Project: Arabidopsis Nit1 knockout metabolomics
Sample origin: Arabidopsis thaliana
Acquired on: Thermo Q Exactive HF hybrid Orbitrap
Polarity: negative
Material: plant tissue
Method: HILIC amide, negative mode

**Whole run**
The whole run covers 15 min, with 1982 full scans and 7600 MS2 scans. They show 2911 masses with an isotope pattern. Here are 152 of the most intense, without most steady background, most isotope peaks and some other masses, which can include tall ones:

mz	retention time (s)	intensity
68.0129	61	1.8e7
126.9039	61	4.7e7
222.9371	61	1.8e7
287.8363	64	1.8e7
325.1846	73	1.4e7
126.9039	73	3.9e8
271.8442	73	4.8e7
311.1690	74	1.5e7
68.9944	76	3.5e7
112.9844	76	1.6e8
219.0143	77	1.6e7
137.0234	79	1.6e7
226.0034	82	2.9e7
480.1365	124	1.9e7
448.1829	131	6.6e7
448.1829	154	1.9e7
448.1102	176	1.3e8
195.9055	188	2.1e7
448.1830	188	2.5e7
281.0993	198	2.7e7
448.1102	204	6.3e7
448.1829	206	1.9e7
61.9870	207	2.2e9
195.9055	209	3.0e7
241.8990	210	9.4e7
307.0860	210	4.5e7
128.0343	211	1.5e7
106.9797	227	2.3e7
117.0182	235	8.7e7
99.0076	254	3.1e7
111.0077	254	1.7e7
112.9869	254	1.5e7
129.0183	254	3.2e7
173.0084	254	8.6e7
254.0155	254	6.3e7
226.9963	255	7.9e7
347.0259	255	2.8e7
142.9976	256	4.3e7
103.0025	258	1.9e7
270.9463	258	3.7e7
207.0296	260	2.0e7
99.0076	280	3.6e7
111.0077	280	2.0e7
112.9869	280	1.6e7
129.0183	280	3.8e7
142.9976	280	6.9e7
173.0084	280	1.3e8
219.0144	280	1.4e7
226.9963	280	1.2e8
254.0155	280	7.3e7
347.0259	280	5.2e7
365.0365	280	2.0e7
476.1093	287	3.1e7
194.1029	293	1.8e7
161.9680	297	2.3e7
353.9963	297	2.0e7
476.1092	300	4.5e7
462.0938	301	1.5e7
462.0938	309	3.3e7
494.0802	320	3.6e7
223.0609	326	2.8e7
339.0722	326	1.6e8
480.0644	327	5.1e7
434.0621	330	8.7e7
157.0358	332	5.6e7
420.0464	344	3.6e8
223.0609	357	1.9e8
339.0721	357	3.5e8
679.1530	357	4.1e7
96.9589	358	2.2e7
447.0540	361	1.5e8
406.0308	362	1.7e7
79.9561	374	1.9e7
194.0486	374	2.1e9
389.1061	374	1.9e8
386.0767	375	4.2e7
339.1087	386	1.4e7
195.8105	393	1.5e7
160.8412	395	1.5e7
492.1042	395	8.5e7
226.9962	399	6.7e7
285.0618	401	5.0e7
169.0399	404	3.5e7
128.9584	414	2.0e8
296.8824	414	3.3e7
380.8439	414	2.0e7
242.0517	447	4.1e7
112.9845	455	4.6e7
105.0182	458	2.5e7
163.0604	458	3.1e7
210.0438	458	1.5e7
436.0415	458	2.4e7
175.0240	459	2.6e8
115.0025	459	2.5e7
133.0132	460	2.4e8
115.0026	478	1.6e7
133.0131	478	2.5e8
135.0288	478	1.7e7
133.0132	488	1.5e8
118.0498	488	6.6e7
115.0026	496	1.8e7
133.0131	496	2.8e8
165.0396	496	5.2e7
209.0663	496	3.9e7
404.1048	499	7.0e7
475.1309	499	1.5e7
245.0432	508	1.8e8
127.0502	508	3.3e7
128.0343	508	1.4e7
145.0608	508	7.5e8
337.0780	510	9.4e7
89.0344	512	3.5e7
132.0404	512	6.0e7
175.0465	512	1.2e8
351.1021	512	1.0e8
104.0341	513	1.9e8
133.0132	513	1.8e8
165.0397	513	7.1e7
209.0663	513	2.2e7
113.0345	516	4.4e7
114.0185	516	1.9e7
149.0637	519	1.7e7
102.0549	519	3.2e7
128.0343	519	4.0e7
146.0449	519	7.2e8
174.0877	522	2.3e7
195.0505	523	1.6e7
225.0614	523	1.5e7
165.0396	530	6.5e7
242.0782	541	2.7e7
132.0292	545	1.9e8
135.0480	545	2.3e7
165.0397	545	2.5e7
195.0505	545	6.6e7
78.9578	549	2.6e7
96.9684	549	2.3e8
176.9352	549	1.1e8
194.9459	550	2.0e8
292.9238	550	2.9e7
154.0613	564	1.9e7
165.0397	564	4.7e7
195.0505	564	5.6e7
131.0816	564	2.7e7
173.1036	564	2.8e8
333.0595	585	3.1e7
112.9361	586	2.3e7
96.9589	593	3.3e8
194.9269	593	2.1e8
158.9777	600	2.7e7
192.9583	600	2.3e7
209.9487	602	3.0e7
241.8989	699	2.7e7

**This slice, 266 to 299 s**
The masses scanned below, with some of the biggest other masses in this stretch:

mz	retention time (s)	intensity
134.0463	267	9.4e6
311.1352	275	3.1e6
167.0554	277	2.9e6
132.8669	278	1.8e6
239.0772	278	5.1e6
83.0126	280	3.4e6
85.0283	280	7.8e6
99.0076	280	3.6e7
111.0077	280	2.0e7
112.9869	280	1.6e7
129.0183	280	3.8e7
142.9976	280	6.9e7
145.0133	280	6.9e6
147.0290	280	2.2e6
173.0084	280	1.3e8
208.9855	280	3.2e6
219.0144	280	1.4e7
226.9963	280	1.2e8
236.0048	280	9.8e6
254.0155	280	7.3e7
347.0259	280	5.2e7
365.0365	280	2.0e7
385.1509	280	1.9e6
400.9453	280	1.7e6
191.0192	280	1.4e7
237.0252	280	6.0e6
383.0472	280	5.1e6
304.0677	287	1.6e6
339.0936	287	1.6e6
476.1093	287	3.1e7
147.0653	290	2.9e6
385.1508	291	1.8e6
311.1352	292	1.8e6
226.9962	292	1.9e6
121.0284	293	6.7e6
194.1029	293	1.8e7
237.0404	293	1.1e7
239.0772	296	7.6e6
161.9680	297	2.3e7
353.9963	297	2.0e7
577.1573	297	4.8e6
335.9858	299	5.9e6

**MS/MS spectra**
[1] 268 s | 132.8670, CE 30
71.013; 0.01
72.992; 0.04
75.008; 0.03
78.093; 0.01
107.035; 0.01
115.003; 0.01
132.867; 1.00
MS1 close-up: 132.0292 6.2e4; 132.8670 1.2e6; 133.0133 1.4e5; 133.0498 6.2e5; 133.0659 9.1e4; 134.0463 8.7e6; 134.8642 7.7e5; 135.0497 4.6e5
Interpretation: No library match. No confident formula.

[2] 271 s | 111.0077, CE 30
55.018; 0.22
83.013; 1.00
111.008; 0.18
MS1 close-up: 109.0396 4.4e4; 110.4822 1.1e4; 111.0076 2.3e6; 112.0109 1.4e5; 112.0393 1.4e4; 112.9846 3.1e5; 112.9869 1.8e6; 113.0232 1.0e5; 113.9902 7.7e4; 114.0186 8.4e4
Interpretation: C5H3O3-; most likely C5H4O3 as [M-H]-. No structure assigned. This scan alone may not settle the call. Estimated probability 0.82.
Assigned peaks:
55.018 = C3H3O- loss of C2O2
83.013 = C4H3O2- loss of CO
111.008 = precursor

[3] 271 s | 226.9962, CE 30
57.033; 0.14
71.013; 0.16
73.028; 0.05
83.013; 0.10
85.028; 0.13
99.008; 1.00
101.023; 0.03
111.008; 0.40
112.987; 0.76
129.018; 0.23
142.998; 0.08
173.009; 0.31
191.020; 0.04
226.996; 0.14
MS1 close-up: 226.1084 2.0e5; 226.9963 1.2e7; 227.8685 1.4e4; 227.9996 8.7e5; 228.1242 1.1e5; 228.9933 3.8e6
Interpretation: C6H8ClO7-; most likely C6H9ClO7 as [M-H]-. No structure assigned. Estimated probability 0.81.
Possible structures (probability):
O=C1OC(C(O)CO)C2(O)OC12O as [M+Cl]-: 0.08
5-[(1S)-1,2-dihydroxyethyl]-4-hydroperoxyoxolane-2,3-dione, O=C1OC(C(O)CO)C(OO)C1=O as [M+Cl]-: 0.07
5-[(1S)-1,2-dihydroxyethyl]-3,3-dihydroxyoxolane-2,4-dione, O=C1OC(C(O)CO)C(=O)C1(O)O as [M+Cl]-: 0.06
O=C(O)C(O)C(O)C(Cl)C(O)C(=O)O as [M-H]- (in silico): 0.04
none of these: 0.75
Assigned peaks:
57.033 = C3H5O- loss of C3H3ClO6
71.013 = C3H3O2- loss of C3H5ClO5
73.028 = C3H5O2- loss of C3H3ClO5
83.013 = C4H3O2- loss of C2H5ClO5
85.028 = C4H5O2- loss of C2H3ClO5
99.008 = C4H3O3- loss of C2H5ClO4
111.008 = C5H3O3-
112.987 = C4HO4-
129.018 = C5H5O4- loss of CH3ClO3
142.998 = C5H3O5-
173.009 = C6H5O6-
191.020 = C6H7O7- loss of HCl
226.996 = precursor

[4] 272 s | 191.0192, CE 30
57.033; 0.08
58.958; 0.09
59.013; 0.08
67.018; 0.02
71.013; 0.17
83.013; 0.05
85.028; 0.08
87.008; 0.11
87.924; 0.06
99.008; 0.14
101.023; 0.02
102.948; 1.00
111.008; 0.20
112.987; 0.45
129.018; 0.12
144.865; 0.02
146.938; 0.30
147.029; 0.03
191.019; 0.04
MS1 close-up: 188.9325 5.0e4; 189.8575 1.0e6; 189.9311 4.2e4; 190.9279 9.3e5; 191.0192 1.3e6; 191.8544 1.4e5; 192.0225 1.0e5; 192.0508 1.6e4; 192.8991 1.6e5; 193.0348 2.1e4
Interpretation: Ion formula C6H7O7-; adduct and structure open. Much of the strong signal is not assigned to this ion.

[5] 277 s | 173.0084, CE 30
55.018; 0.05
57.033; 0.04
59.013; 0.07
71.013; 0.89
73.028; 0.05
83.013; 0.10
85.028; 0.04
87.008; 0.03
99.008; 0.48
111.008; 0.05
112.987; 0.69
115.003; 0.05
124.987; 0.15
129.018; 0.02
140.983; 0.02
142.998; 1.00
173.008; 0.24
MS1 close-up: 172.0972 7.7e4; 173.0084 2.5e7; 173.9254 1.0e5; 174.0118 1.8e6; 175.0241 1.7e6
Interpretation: Comes out with scan 3, which has this ion among its fragments, so it may be a piece formed before the scan. Without that clue: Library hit: Dehydroascorbic acid; C6H6O6; [M-H]-; O=C1OC(C(O)CO)C(=O)C1=O. A positional isomer or stereoisomer could give the same spectrum. Class: Organoheterocyclic compounds > Lactones.
Assigned peaks:
55.018 = C3H3O- loss of C3H2O5
57.033 = C3H5O- loss of C3O5
59.013 = C2H3O2- acetate or sugar cross-ring ion
71.013 = C3H3O2- loss of C3H2O4
73.028 = C3H5O2- loss of C3O4
83.013 = C4H3O2- loss of C2H2O4
85.028 = C4H5O2- loss of C2O4
87.008 = C3H3O3- loss of C3H2O3
99.008 = C4H3O3- loss of C2H2O3
111.008 = C5H3O3- loss of CH2O3
112.987 = C4HO4- (piece *C1OC(=O)C(=O)C1=O)
115.003 = C4H3O4- loss of C2H2O2
129.018 = C5H5O4- loss of CO2
142.998 = C5H3O5- loss of CH2O
173.008 = precursor

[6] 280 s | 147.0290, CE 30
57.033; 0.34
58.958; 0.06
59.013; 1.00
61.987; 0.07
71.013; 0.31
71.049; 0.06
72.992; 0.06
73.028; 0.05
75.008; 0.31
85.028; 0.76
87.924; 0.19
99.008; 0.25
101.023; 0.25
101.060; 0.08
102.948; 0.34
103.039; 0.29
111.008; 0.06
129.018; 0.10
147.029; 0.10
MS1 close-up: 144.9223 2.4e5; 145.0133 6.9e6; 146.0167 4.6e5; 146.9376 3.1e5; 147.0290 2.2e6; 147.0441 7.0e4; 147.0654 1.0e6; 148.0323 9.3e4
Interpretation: Level 3: C5H8O5 | [M-H]- | Ribono-1,4-lactone or isomer | O=C1OC(CO)C(O)C1O. Class: Organic oxygen compounds / Organooxygen compounds.
Assigned peaks:
57.033 = C3H5O- loss of C2H2O4
59.013 = C2H3O2- loss of C3H4O3
71.013 = C3H3O2- loss of C2H4O3
75.008 = C2H3O3- loss of C3H4O2
85.028 = C4H5O2- loss of CH2O3
99.008 = C4H3O3- loss of CH4O2
111.008 = C5H3O3- loss of 2 H2O
129.018 = C5H5O4- loss of H2O
147.029 = precursor

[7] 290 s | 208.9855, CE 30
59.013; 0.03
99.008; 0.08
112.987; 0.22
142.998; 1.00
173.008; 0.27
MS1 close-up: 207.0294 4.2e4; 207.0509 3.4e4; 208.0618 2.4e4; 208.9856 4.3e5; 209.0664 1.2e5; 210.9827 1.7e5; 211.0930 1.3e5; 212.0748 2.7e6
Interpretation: This mass peaks at the same time as that of scan 5, and the two masses fit one molecule, C6H6O6, as [M-H]- there and [M+Cl]- here. Tentatively Dehydroascorbic acid, O=C1OC(C(O)CO)C(=O)C1=O (C6H6O6, [M+Cl]-). Estimated probability 0.53.
Possible structures for C6H6O6 [M+Cl]- (probability):
Dehydroascorbic acid, O=C1OC(C(O)CO)C(=O)C1=O: 0.53
none of these: 0.47
Assigned peaks:
99.008 = C4H3O3- loss of C2H3ClO3
112.987 = C4HO4- loss of C2H5ClO2
142.998 = C5H3O5- loss of CH3ClO
173.008 = C6H5O6- loss of HCl

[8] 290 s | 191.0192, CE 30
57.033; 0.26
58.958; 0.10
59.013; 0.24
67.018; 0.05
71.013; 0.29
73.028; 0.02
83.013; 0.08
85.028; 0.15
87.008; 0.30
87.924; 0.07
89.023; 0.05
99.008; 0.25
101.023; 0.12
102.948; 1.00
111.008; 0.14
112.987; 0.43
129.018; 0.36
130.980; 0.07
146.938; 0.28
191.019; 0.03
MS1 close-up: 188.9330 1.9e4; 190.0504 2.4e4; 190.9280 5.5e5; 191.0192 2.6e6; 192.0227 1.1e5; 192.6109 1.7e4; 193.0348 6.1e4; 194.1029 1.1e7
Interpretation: Ion formula C6H7O7-; adduct and structure open. Estimated probability 1.00.
Assigned peaks:
57.033 = C3H5O- loss of C3H2O6
59.013 = C2H3O2- loss of C4H4O5
67.018 = C4H3O- loss of C2H4O6
71.013 = C3H3O2- loss of C3H4O5
83.013 = C4H3O2- loss of C2H4O5
85.028 = C4H5O2- loss of C2H2O5
87.008 = C3H3O3- loss of C3H4O4
89.023 = C3H5O3- loss of C3H2O4
99.008 = C4H3O3- loss of C2H4O4
101.023 = C4H5O3- loss of C2H2O4
111.008 = C5H3O3- loss of CH4O4
112.987 = C4HO4- loss of C2H6O3
129.018 = C5H5O4- loss of CH2O3
191.019 = precursor

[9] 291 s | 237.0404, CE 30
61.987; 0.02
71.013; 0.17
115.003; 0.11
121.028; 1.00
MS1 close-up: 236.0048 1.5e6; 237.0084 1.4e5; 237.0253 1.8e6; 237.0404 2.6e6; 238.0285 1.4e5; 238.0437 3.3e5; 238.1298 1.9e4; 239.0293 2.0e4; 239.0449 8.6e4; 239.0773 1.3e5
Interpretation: Tentatively 2-(benzoyloxy)butanedioic acid, O=C(O)CC(OC(=O)c1ccccc1)C(=O)O (C11H10O6, [M-H]-). Estimated probability 0.70. Likely class: Benzene and substituted derivatives.
Possible structures for C11H10O6 [M-H]- (probability):
2-(benzoyloxy)butanedioic acid, O=C(O)CC(OC(=O)c1ccccc1)C(=O)O: 0.70
none of these: 0.30
Assigned peaks:
71.013 = C3H3O2- loss of C8H6O4
115.003 = C4H3O4- loss of C7H6O2
121.028 = C7H5O2- loss of C4H4O4

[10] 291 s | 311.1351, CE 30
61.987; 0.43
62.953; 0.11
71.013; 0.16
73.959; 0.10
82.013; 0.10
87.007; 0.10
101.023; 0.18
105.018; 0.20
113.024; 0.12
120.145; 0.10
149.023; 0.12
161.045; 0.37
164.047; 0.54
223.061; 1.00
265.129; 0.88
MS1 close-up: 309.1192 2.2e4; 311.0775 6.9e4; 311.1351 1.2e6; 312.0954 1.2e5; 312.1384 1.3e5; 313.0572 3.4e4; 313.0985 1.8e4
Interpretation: Best ion formula, uncertain: C12H23O9-. Estimated probability 0.75.
Assigned peaks:
71.013 = C3H3O2-
87.007 = C3H3O3-
101.023 = C4H5O3-
105.018 = C3H5O4-
113.024 = C5H5O3-
149.023 = C8H5O3-
161.045 = C6H9O5- loss of C6H14O4
223.061 = C11H11O5-
265.129 = C11H21O7- loss of CH2O2

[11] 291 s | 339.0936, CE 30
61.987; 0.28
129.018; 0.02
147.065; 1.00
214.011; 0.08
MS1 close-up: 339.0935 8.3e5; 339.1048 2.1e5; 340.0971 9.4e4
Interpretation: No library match. Candidate ion formulas, none certain: C13H15N4O7- 0.64.

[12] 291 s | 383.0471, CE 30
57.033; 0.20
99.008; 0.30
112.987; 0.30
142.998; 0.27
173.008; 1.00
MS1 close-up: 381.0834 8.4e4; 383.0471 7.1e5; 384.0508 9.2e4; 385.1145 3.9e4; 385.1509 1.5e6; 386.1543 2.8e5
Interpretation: Best ion formula, uncertain: C12H15O14-. This scan alone may not settle the call. Estimated probability 0.81.
Possible structures for C6H8O7 [2M-H]- (probability):
5-[(1S)-1,2-dihydroxyethyl]-3,4,5-trihydroxyfuran-2-one, O=C1OC(O)(C(O)CO)C(O)=C1O: 0.14
5-[(1S)-1,2-dihydroxyethyl]-3,3-dihydroxyoxolane-2,4-dione, O=C1OC(C(O)CO)C(=O)C1(O)O: 0.11
1-(hydroxymethyl)ethane-1,1,2-tricarboxylic acid, O=C(O)CC(CO)(C(=O)O)C(=O)O: 0.03
none of these: 0.72
Assigned peaks:
57.033 = C3H5O-
99.008 = C4H3O3-
112.987 = C4HO4-
142.998 = C5H3O5-
173.008 = C6H5O6-

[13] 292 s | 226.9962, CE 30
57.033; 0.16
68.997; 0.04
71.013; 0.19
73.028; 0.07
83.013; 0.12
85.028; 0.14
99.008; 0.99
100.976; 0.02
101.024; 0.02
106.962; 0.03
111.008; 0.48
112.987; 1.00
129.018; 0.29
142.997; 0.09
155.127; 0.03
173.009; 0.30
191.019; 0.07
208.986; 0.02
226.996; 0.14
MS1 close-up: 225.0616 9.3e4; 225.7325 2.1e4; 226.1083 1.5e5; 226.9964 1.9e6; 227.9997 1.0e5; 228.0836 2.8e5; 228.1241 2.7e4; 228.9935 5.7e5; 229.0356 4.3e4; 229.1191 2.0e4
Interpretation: C6H8ClO7-; most likely C6H9ClO7 as [M-H]-. No structure assigned. Estimated probability 0.81.
Possible structures (probability):
O=C1OC(C(O)CO)C2(O)OC12O as [M+Cl]-: 0.08
5-[(1S)-1,2-dihydroxyethyl]-4-hydroperoxyoxolane-2,3-dione, O=C1OC(C(O)CO)C(OO)C1=O as [M+Cl]-: 0.07
5-[(1S)-1,2-dihydroxyethyl]-3,3-dihydroxyoxolane-2,4-dione, O=C1OC(C(O)CO)C(=O)C1(O)O as [M+Cl]-: 0.06
O=C(O)C(O)C(O)C(Cl)C(O)C(=O)O as [M-H]- (in silico): 0.04
none of these: 0.75
Assigned peaks:
57.033 = C3H5O- loss of C3H3ClO6
71.013 = C3H3O2- loss of C3H5ClO5
73.028 = C3H5O2- loss of C3H3ClO5
83.013 = C4H3O2- loss of C2H5ClO5
85.028 = C4H5O2- loss of C2H3ClO5
99.008 = C4H3O3- loss of C2H5ClO4
111.008 = C5H3O3-
112.987 = C4HO4-
129.018 = C5H5O4- loss of CH3ClO3
142.997 = C5H3O5-
173.009 = C6H5O6-
191.019 = C6H7O7- loss of HCl
226.996 = precursor

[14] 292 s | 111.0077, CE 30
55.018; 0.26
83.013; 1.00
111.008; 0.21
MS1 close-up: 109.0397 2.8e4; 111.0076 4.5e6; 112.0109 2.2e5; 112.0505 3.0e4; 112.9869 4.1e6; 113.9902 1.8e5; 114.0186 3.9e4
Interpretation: This mass peaks at the same time as that of scan 3, whose fragments include this mass, so it may be a piece formed before the scan. From this scan alone: C5H3O3-; most likely C5H4O3 as [M-H]-. No structure assigned. This scan alone may not settle the call. Estimated probability 0.81.
Possible structures for C5H4O3 [M-H]- (probability):
3-hydroxy-2H-pyran-2-one, O=c1occcc1O: 0.19
3-Hydroxy-4H-pyran-4-one, O=c1ccocc1O: 0.06
4-hydroxyfuran-3-carbaldehyde, O=Cc1cocc1O: 0.05
5-hydroxyfuran-2-carbaldehyde, O=Cc1ccc(O)o1: 0.04
none of these: 0.66
Assigned peaks:
55.018 = C3H3O- loss of C2O2
83.013 = C4H3O2- loss of CO
111.008 = precursor

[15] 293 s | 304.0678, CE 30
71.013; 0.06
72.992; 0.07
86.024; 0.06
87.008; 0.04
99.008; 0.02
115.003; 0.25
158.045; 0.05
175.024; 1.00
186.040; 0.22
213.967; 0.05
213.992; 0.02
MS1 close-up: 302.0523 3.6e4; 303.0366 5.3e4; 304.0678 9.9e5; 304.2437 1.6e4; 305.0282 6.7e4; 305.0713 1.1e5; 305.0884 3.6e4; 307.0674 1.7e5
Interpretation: C11H14NO9-; most likely C11H15NO9 as [M-H]-. No structure assigned. Estimated probability 0.77.
Assigned peaks:
71.013 = C3H3O2-
72.992 = C2HO3-
86.024 = C3H4NO2-
115.003 = C4H3O4- loss of C7H11NO5
158.045 = C6H8NO4- loss of C5H6O5
175.024 = C6H7O6- loss of C5H7NO3
186.040 = C7H8NO5- loss of C4H6O4

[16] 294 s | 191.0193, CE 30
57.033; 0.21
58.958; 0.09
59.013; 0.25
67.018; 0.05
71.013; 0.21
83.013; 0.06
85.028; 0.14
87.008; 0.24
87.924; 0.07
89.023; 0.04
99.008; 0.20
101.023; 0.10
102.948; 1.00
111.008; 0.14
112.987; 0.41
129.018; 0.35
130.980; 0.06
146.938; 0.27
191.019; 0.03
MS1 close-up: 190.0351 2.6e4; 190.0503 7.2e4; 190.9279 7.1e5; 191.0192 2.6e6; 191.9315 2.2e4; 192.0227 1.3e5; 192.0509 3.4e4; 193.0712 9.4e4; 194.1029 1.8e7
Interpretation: Ion formula C6H7O7-; adduct and structure open. Estimated probability 1.00.
Assigned peaks:
57.033 = C3H5O- loss of C3H2O6
59.013 = C2H3O2- loss of C4H4O5
67.018 = C4H3O- loss of C2H4O6
71.013 = C3H3O2- loss of C3H4O5
83.013 = C4H3O2- loss of C2H4O5
85.028 = C4H5O2- loss of C2H2O5
87.008 = C3H3O3- loss of C3H4O4
99.008 = C4H3O3- loss of C2H4O4
101.023 = C4H5O3- loss of C2H2O4
111.008 = C5H3O3- loss of CH4O4
112.987 = C4HO4- loss of C2H6O3
129.018 = C5H5O4- loss of CH2O3
191.019 = precursor

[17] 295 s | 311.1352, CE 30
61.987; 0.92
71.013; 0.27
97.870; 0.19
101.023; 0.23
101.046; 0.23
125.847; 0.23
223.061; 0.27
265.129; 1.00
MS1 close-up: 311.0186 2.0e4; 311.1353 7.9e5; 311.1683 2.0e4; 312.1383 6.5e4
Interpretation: Best ion formula, uncertain: C12H23O9-. This scan alone may not settle the call. Estimated probability 0.86.
Assigned peaks:
71.013 = C3H3O2-
101.023 = C4H5O3-
223.061 = C11H11O5-
265.129 = C11H21O7- loss of CH2O2

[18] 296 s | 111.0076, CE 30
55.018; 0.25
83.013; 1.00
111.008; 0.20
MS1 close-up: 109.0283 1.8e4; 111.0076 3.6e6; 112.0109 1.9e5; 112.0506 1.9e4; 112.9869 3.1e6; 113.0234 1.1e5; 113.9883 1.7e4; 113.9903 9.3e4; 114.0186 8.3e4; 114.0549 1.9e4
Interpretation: This mass peaks at the same time as that of scan 3, which has this ion among its fragments, so it may be a piece broken off in the ion source. Without that clue: C5H3O3-; most likely C5H4O3 as [M-H]-. No structure assigned. This scan alone may not settle the call. Estimated probability 0.81.
Possible structures for C5H4O3 [M-H]- (probability):
3-hydroxy-2H-pyran-2-one, O=c1occcc1O: 0.19
3-Hydroxy-4H-pyran-4-one, O=c1ccocc1O: 0.06
4-hydroxyfuran-3-carbaldehyde, O=Cc1cocc1O: 0.05
5-hydroxyfuran-2-carbaldehyde, O=Cc1ccc(O)o1: 0.04
none of these: 0.66
Assigned peaks:
55.018 = C3H3O- loss of C2O2
83.013 = C4H3O2- loss of CO
111.008 = precursor

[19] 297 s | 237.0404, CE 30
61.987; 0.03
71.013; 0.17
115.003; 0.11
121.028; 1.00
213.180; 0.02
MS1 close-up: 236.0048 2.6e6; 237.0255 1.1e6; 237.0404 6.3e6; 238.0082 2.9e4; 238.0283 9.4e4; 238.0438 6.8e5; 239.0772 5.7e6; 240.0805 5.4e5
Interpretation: Tentatively 2-(benzoyloxy)butanedioic acid, O=C(O)CC(OC(=O)c1ccccc1)C(=O)O (C11H10O6, [M-H]-). Estimated probability 0.70. Likely class: Benzene and substituted derivatives.
Possible structures for C11H10O6 [M-H]- (probability):
2-(benzoyloxy)butanedioic acid, O=C(O)CC(OC(=O)c1ccccc1)C(=O)O: 0.70
none of these: 0.30
Assigned peaks:
71.013 = C3H3O2- loss of C8H6O4
115.003 = C4H3O4- loss of C7H6O2
121.028 = C7H5O2- loss of C4H4O4

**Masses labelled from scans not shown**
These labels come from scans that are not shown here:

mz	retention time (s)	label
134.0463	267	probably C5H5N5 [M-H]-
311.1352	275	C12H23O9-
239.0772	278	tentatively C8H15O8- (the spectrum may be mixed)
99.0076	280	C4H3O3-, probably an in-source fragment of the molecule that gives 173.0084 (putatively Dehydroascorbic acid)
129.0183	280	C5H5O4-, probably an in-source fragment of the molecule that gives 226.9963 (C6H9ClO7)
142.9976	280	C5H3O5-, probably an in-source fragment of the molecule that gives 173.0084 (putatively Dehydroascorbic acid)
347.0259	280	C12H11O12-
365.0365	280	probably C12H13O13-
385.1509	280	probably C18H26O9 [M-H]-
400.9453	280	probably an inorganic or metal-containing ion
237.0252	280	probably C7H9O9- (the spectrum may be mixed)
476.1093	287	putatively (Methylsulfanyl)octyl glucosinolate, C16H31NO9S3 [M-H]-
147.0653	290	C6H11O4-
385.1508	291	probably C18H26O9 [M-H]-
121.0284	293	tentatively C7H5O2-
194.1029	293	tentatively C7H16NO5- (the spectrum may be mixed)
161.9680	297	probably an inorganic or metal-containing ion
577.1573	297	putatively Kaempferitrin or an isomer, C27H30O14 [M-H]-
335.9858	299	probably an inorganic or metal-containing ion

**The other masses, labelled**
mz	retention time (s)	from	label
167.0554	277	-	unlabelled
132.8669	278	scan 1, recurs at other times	unlabelled (perhaps background, or a peak's tail)
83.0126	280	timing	probably an in-source fragment of the molecule that gives 173.0084 (putatively Dehydroascorbic acid)
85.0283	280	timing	probably an in-source fragment of the molecule that gives 226.9963 (C6H9ClO7)
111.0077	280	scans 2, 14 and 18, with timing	C5H3O3-, probably an in-source fragment of the molecule that gives 226.9963 (C6H9ClO7)
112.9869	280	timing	probably an in-source fragment of the molecule that gives 173.0084 (putatively Dehydroascorbic acid)
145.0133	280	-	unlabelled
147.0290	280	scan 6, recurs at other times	tentatively Ribono-1,4-lactone or an isomer, C5H8O5 [M-H]- (perhaps background, or a peak's tail)
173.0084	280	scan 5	putatively Dehydroascorbic acid, C6H6O6 [M-H]-
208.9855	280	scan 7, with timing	probably [M+Cl]- of the molecule that gives 173.0084 (putatively Dehydroascorbic acid)
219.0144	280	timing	probably [M+HCOO]- of the molecule that gives 173.0084 (putatively Dehydroascorbic acid)
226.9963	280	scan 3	probably C6H9ClO7 [M-H]-
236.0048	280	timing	probably [M+NO3]- of the molecule that gives 173.0084 (putatively Dehydroascorbic acid)
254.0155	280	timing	probably [M+NO3]- of the molecule that gives 237.0252 (C6H8O7)
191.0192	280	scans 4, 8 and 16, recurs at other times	probably C6H7O7- (the spectrum may be mixed) (perhaps background, or a peak's tail)
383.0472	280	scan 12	tentatively C12H15O14-
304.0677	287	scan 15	probably C11H15NO9 [M-H]-
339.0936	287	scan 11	unlabelled
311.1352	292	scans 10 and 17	tentatively C12H23O9-
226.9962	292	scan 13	probably C6H9ClO7 [M-H]-
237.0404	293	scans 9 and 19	tentatively 2-(benzoyloxy)butanedioic acid, C11H10O6 [M-H]-
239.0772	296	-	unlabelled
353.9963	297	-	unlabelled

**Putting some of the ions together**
- At 280 s, 8 masses probably come from one molecule, putatively Dehydroascorbic acid (C6H6O6): 173.0084 [M-H]-, 219.0144 [M+HCOO]-, 208.9855 [M+Cl]-, 236.0048 [M+NO3]-, 83.0126 fragment, 99.0076 fragment, 112.9869 fragment and 142.9976 fragment.
- At 280 s, 4 masses probably come from one molecule, C6H9ClO7: 226.9963 [M-H]-, 85.0283 fragment, 111.0077 fragment and 129.0183 fragment.
- At 280 s, 2 masses probably come from one molecule, C6H8O7: 237.0252 [M+HCOO]- and 254.0155 [M+NO3]-.